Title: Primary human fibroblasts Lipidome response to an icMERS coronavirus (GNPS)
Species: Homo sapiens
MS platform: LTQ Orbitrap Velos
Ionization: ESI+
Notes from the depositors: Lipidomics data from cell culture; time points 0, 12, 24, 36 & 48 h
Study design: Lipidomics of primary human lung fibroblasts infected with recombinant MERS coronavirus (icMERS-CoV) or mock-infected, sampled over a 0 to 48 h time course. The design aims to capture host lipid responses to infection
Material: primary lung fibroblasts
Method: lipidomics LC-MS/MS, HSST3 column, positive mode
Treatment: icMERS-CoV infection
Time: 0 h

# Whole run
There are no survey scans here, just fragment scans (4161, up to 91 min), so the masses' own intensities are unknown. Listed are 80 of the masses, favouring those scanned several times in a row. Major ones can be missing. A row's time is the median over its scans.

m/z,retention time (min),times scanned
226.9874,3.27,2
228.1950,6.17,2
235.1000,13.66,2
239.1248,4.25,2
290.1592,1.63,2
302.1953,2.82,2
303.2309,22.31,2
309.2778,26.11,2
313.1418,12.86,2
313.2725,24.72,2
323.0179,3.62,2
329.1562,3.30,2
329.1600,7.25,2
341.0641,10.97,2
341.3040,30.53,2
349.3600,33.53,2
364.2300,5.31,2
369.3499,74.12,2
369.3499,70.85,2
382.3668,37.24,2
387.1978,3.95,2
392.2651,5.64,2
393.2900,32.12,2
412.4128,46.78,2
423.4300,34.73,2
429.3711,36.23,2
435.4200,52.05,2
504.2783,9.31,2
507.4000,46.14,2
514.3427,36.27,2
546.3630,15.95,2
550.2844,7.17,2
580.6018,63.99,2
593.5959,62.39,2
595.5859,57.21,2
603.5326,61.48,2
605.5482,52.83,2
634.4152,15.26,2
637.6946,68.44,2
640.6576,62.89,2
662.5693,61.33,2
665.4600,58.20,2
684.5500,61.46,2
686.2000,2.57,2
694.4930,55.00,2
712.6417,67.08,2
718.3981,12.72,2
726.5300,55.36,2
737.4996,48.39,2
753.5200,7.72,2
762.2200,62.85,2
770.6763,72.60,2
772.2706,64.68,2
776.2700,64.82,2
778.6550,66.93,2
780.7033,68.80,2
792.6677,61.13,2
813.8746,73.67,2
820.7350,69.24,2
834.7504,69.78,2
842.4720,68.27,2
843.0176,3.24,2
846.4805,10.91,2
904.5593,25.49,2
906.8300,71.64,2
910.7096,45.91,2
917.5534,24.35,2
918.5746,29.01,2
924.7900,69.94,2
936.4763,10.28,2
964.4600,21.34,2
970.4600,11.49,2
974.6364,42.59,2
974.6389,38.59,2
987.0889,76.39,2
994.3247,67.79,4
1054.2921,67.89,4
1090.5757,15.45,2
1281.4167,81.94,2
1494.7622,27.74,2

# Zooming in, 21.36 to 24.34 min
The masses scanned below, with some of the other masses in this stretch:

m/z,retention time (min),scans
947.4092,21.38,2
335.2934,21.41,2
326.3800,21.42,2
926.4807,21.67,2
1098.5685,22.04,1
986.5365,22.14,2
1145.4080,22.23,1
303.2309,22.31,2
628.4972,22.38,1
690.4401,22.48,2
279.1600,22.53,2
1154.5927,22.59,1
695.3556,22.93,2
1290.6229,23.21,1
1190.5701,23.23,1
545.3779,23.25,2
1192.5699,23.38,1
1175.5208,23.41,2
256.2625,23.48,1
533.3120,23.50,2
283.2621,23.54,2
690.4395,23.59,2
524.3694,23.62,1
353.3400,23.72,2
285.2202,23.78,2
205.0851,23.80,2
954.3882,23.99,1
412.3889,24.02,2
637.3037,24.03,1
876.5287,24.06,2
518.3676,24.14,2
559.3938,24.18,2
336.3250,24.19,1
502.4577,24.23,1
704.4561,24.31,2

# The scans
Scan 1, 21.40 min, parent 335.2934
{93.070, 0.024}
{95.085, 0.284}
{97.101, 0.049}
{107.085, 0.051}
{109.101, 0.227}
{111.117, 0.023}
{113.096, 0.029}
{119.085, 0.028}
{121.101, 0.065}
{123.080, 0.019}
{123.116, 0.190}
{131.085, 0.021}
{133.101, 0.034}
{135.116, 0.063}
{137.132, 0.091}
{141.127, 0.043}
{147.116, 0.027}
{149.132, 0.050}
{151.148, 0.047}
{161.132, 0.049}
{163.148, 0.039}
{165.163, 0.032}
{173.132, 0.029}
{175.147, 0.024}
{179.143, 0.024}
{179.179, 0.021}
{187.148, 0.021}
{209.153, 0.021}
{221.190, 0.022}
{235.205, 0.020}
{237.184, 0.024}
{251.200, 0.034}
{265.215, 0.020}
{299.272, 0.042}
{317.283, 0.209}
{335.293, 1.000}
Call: Likely formula C22H38O2 ([M+H]+, ion C22H39O2+). Confidence 0.85.
Annotated peaks:
  335.293 = C22H39O2+ precursor
  317.283 = C22H37O+
  299.272 = C22H35+
  265.215 = C17H29O2+
  251.200 = C16H27O2+
  237.184 = C15H25O2+
  235.205 = C16H27O+
  221.190 = C15H25O+
  209.153 = C13H21O2+
  179.179 = C13H23+
  179.143 = C12H19O+
  175.147 = C13H19+
  173.132 = C13H17+
  165.163 = C12H21+
  163.148 = C12H19+
  161.132 = C12H17+
  151.148 = C11H19+
  149.132 = C11H17+
  147.116 = C11H15+
  141.127 = C9H17O+
  137.132 = C10H17+
  135.116 = C10H15+
  133.101 = C10H13+
  131.085 = C10H11+
  123.116 = C9H15+
  123.080 = C8H11O+
  121.101 = C9H13+
  119.085 = C9H11+
  113.096 = C7H13O+
  111.117 = C8H15+
  109.101 = C8H13+
  107.085 = C8H11+
  97.101 = C7H13+
  95.085 = C7H11+
  93.070 = C7H9+

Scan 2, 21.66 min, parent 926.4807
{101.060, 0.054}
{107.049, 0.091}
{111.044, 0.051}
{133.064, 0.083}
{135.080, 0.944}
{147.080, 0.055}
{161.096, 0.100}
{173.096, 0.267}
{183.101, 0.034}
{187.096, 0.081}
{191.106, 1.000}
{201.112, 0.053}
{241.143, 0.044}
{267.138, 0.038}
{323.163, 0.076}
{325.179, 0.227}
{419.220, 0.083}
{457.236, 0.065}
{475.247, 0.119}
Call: Tentatively CC(C)(c1ccc(OCC(O)COc2ccc(C(C)(C)c3ccc(OCC4CO4)cc3)cc2)cc1)c1ccc(OCC(O)COc2ccc(C(C)(C)c3ccc(OCC4CO4)cc3)cc2)cc1 or a related isomer (C57H64O10, [M+NH4]+). Confidence 0.52. Class: Benzene and substituted derivatives.
Annotated peaks:
  475.247 = C30H35O5+
  457.236 = C30H33O4+
  419.220 = C27H31O4+
  325.179 = C21H25O3+
  323.163 = C21H23O3+
  241.143 = C13H21O4+
  201.112 = C10H17O4+
  191.106 = C12H15O2+
  187.096 = C9H15O4+
  173.096 = C12H13O+
  161.096 = C11H13O+
  147.080 = C10H11O+
  135.080 = C9H11O+
  133.064 = C9H9O+
  111.044 = C6H7O2+
  107.049 = C7H7O+
  101.060 = C5H9O2+
Possible structures for C57H64O10 [M+NH4]+ (probability):
  CC(C)(c1ccc(OCC(O)COc2ccc(C(C)(C)c3ccc(OCC4CO4)cc3)cc2)cc1)c1ccc(OCC(O)COc2ccc(C(C)(C)c3ccc(OCC4CO4)cc3)cc2)cc1: 0.38
  not listed: 0.62

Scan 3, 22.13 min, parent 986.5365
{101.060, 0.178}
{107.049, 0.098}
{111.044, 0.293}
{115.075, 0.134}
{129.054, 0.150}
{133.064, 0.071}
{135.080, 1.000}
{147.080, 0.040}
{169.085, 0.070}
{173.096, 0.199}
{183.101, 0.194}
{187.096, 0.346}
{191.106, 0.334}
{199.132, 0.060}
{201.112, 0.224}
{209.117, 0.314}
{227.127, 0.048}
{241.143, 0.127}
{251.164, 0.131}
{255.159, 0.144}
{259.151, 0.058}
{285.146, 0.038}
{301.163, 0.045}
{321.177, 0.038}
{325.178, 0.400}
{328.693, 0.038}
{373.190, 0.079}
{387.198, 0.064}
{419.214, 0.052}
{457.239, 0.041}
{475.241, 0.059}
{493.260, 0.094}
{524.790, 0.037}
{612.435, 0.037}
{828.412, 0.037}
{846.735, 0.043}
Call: Tentative composition C60H76NO11+. This scan alone may not settle the call. Confidence 0.72.
Annotated peaks:
  475.241 = C37H31+
  387.198 = C19H31O8+
  325.178 = C21H25O3+
  301.163 = C15H25O6+
  255.159 = C14H23O4+
  251.164 = C15H23O3+
  241.143 = C13H21O4+
  227.127 = C12H19O4+
  209.117 = C12H17O3+
  201.112 = C10H17O4+
  199.132 = C11H19O3+
  191.106 = C12H15O2+
  187.096 = C9H15O4+
  183.101 = C10H15O3+
  173.096 = C12H13O+
  169.085 = C9H13O3+
  135.080 = C9H11O+
  133.064 = C9H9O+
  129.054 = C6H9O3+
  115.075 = C6H11O2+
  111.044 = C6H7O2+
  107.049 = C7H7O+
  101.060 = C5H9O2+

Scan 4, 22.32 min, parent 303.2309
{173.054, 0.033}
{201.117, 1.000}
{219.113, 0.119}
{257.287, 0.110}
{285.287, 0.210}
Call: Composition C20H31O2+; not identified further. This scan alone may not settle the call. Much of the strong signal is not assigned to this ion.

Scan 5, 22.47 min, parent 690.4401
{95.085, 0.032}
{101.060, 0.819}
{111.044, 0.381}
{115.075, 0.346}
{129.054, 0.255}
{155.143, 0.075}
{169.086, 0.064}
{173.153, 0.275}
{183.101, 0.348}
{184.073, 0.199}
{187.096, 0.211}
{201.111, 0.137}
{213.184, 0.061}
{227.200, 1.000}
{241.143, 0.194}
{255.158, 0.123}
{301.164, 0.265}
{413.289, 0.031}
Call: Tentative formulas, best first: C35H64NO12+ 0.42. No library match.

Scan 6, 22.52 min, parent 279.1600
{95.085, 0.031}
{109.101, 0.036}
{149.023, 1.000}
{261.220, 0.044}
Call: Tentatively Dibutyl phthalate, CCCCOC(=O)c1ccccc1C(=O)OCCCC or a related isomer (C16H22O4, [M+H]+). Confidence 0.51.
Annotated peaks:
  149.023 = C8H5O3+

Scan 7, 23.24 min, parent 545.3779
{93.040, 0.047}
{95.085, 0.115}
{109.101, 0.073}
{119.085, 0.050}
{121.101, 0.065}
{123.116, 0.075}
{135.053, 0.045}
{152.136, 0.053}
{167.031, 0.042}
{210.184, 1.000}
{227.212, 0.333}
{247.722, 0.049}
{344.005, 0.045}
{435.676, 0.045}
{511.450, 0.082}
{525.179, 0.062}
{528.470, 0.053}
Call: Tentative composition C28H53N2O8+. Confidence 0.69.
Annotated peaks:
  227.212 = C13H27N2O+
  210.184 = C13H24NO+
  123.116 = C9H15+
  121.101 = C9H13+
  119.085 = C9H11+
  109.101 = C8H13+
  95.085 = C7H11+

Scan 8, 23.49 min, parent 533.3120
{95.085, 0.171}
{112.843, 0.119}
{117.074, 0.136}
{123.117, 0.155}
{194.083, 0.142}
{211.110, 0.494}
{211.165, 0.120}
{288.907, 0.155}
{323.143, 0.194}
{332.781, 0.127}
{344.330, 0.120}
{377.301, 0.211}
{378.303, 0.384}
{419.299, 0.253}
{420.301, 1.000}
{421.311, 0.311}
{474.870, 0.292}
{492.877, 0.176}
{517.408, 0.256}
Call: Small ions: 123.117 C9H15+, 95.085 C7H11+. No formula scored well. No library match.

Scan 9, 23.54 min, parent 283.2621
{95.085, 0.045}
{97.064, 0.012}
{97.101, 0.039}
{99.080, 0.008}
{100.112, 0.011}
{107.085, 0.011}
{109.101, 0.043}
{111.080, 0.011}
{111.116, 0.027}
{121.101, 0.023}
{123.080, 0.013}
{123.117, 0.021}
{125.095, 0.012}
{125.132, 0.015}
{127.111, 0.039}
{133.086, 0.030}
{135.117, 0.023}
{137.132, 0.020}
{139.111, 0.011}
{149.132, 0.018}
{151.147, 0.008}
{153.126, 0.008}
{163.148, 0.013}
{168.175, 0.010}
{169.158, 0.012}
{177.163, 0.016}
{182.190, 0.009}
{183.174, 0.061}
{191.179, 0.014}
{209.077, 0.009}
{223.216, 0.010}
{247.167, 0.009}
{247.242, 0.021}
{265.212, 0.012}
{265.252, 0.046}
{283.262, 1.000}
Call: Likely formula C18H34O2 ([M+H]+, ion C18H35O2+). Confidence 0.88.
Annotated peaks:
  283.262 = C18H35O2+ precursor
  265.252 = C18H33O+
  247.242 = C18H31+
  183.174 = C12H23O+
  169.158 = C11H21O+
  151.147 = C11H19+
  149.132 = C11H17+
  139.111 = C9H15O+
  137.132 = C10H17+
  135.117 = C10H15+
  127.111 = C8H15O+
  125.132 = C9H17+
  125.095 = C8H13O+
  123.117 = C9H15+
  123.080 = C8H11O+
  121.101 = C9H13+
  111.116 = C8H15+
  111.080 = C7H11O+
  109.101 = C8H13+
  107.085 = C8H11+
  99.080 = C6H11O+
  97.101 = C7H13+
  97.064 = C6H9O+
  95.085 = C7H11+

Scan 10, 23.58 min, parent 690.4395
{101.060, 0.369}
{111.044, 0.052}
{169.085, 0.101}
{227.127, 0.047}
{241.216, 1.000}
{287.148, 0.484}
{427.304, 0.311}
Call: Tentative formulas, best first: C35H64NO12+ 0.51. Assuming C35H64NO12+: fragment formulas: 427.304 C24H43O6+, 287.148 C14H23O6+, 241.216 C15H29O2+, 227.127 C12H19O4+, 169.085 C9H13O3+, 111.044 C6H7O2+, 101.060 C5H9O2+. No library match.

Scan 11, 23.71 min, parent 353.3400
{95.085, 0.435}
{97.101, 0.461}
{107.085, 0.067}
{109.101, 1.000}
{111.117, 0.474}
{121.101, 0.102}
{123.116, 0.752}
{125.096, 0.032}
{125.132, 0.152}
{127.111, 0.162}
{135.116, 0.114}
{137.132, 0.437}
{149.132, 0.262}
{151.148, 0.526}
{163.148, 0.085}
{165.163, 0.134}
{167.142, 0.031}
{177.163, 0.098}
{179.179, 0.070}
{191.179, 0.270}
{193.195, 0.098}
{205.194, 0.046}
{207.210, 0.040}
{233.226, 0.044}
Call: Likely formula C23H44O2 ([M+H]+, ion C23H45O2+). Confidence 0.93.
Annotated peaks:
  207.210 = C15H27+
  193.195 = C14H25+
  191.179 = C14H23+
  179.179 = C13H23+
  177.163 = C13H21+
  165.163 = C12H21+
  163.148 = C12H19+
  151.148 = C11H19+
  149.132 = C11H17+
  137.132 = C10H17+
  135.116 = C10H15+
  127.111 = C8H15O+
  125.132 = C9H17+
  123.116 = C9H15+
  121.101 = C9H13+
  111.117 = C8H15+
  109.101 = C8H13+
  107.085 = C8H11+
  97.101 = C7H13+
  95.085 = C7H11+

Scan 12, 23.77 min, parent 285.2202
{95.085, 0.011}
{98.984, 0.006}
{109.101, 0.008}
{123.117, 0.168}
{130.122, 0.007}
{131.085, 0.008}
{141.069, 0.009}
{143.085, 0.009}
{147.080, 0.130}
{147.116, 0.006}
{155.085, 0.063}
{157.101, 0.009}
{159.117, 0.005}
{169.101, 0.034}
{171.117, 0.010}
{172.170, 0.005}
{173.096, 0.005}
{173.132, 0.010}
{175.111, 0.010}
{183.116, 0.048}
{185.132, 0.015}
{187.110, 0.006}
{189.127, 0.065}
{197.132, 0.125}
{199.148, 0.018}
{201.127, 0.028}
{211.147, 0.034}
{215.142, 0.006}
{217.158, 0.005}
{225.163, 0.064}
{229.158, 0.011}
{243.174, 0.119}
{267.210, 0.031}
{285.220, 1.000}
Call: Likely formula C20H28O ([M+H]+, ion C20H29O+). Confidence 0.79.
Annotated peaks:
  285.220 = C20H29O+ precursor
  267.210 = C20H27+
  243.174 = C17H23O+
  229.158 = C16H21O+
  225.163 = C17H21+
  211.147 = C16H19+
  201.127 = C14H17O+
  199.148 = C15H19+
  197.132 = C15H17+
  189.127 = C13H17O+
  185.132 = C14H17+
  183.116 = C14H15+
  175.111 = C12H15O+
  173.132 = C13H17+
  171.117 = C13H15+
  169.101 = C13H13+
  157.101 = C12H13+
  155.085 = C12H11+
  147.080 = C10H11O+
  143.085 = C11H11+
  141.069 = C11H9+
  131.085 = C10H11+
  123.117 = C9H15+
  109.101 = C8H13+
  95.085 = C7H11+
Possible structures for C20H28O [M+H]+ (probability):
  7-Dehydroabietanone, CC(C)c1ccc2c(c1)C(=O)CC1C(C)(C)CCCC21C: 0.49
  not listed: 0.51

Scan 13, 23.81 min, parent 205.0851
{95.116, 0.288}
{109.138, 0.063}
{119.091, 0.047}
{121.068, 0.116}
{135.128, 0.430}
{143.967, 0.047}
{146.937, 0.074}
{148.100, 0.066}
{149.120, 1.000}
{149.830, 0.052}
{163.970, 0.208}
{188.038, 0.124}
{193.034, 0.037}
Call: Composition C12H13O3+; not identified further. This scan alone may not settle the call. Much of the strong signal is not assigned to this ion.

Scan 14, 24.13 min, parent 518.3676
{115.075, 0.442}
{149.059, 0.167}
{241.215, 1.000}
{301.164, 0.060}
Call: Tentative formulas, best first: C27H52NO8+ 0.57. Assuming C27H52NO8+: assigned product ions: 301.164 C15H25O6+, 241.215 C15H29O2+, 149.059 C9H9O2+, 115.075 C6H11O2+. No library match.

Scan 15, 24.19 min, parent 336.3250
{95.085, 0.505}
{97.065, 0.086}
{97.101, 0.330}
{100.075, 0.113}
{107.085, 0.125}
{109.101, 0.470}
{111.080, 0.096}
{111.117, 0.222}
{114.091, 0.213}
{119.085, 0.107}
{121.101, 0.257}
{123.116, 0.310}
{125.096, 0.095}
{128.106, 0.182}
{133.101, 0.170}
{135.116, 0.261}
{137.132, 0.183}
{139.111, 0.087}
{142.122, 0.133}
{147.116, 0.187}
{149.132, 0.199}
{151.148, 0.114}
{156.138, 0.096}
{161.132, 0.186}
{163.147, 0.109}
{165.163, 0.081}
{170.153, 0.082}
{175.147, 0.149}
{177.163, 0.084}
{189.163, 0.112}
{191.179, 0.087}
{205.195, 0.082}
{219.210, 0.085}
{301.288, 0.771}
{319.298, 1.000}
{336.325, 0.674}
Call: Tentatively the lipid FA 22:2 amide (C22H41NO, [M+H]+). Confidence 0.80.
Annotated peaks:
  336.325 = C22H42NO+ precursor
  319.298 = C22H39O+
  301.288 = C22H37+
  219.210 = C16H27+
  205.195 = C15H25+
  191.179 = C14H23+
  177.163 = C13H21+
  175.147 = C13H19+
  170.153 = C10H20NO+
  165.163 = C12H21+
  163.147 = C12H19+
  161.132 = C12H17+
  156.138 = C9H18NO+
  151.148 = C11H19+
  149.132 = C11H17+
  147.116 = C11H15+
  142.122 = C8H16NO+
  139.111 = C9H15O+
  137.132 = C10H17+
  135.116 = C10H15+
  133.101 = C10H13+
  128.106 = C7H14NO+
  125.096 = C8H13O+
  123.116 = C9H15+
  121.101 = C9H13+
  119.085 = C9H11+
  114.091 = C6H12NO+
  111.117 = C8H15+
  111.080 = C7H11O+
  109.101 = C8H13+
  107.085 = C8H11+
  100.075 = C5H10NO+
  97.101 = C7H13+
  97.065 = C6H9O+
  95.085 = C7H11+

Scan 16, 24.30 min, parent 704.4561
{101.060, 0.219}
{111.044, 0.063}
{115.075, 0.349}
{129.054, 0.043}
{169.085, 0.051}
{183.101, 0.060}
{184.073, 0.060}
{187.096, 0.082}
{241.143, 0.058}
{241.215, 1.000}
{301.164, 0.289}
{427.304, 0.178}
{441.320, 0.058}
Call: Likely formula C36H62O12 ([M+NH4]+, ion C36H66NO12+). Confidence 0.83.
Annotated peaks:
  441.320 = C25H45O6+
  427.304 = C24H43O6+
  301.164 = C15H25O6+
  241.215 = C15H29O2+
  241.143 = C13H21O4+
  187.096 = C9H15O4+
  183.101 = C10H15O3+
  169.085 = C9H13O3+
  129.054 = C6H9O3+
  115.075 = C6H11O2+
  111.044 = C6H7O2+
  101.060 = C5H9O2+

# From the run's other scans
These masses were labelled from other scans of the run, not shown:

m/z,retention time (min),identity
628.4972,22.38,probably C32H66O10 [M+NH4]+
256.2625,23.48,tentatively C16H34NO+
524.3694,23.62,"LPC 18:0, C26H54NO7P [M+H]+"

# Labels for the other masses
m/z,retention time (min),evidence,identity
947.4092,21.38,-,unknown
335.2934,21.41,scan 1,probably C22H38O2 [M+H]+
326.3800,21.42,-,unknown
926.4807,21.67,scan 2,"tentatively CC(C)(c1ccc(OCC(O)COc2ccc(C(C)(C)c3ccc(OCC4CO4)cc3)cc2)cc1)c1ccc(OCC(O)COc2ccc(C(C)(C)c3ccc(OCC4CO4)cc3)cc2)cc1 or an isomer, C57H64O10 [M+NH4]+, usually a lab contaminant"
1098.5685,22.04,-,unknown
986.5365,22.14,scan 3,tentatively C60H76NO11+
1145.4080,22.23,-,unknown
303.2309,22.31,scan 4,probably C20H31O2+ (the spectrum may be mixed)
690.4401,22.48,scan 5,unknown
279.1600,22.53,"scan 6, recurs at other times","tentatively Dibutyl phthalate or an isomer, C16H22O4 [M+H]+, usually a lab contaminant (perhaps background, or a peak's tail)"
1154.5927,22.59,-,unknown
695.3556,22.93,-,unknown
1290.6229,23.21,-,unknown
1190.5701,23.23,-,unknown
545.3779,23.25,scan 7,tentatively C28H53N2O8+
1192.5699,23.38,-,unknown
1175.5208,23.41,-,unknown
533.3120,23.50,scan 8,unknown
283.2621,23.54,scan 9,probably C18H34O2 [M+H]+
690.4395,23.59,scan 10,unknown
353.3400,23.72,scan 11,probably C23H44O2 [M+H]+
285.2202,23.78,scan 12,probably C20H28O [M+H]+
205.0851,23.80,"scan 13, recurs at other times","probably C12H13O3+ (the spectrum may be mixed) (perhaps background, or a peak's tail)"
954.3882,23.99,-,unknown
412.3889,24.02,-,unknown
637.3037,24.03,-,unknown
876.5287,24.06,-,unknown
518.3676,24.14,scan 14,unknown
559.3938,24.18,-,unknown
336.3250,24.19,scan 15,"tentatively FA 22:2 amide, C22H41NO [M+H]+, usually a lab contaminant"
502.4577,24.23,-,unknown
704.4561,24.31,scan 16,probably C36H62O12 [M+NH4]+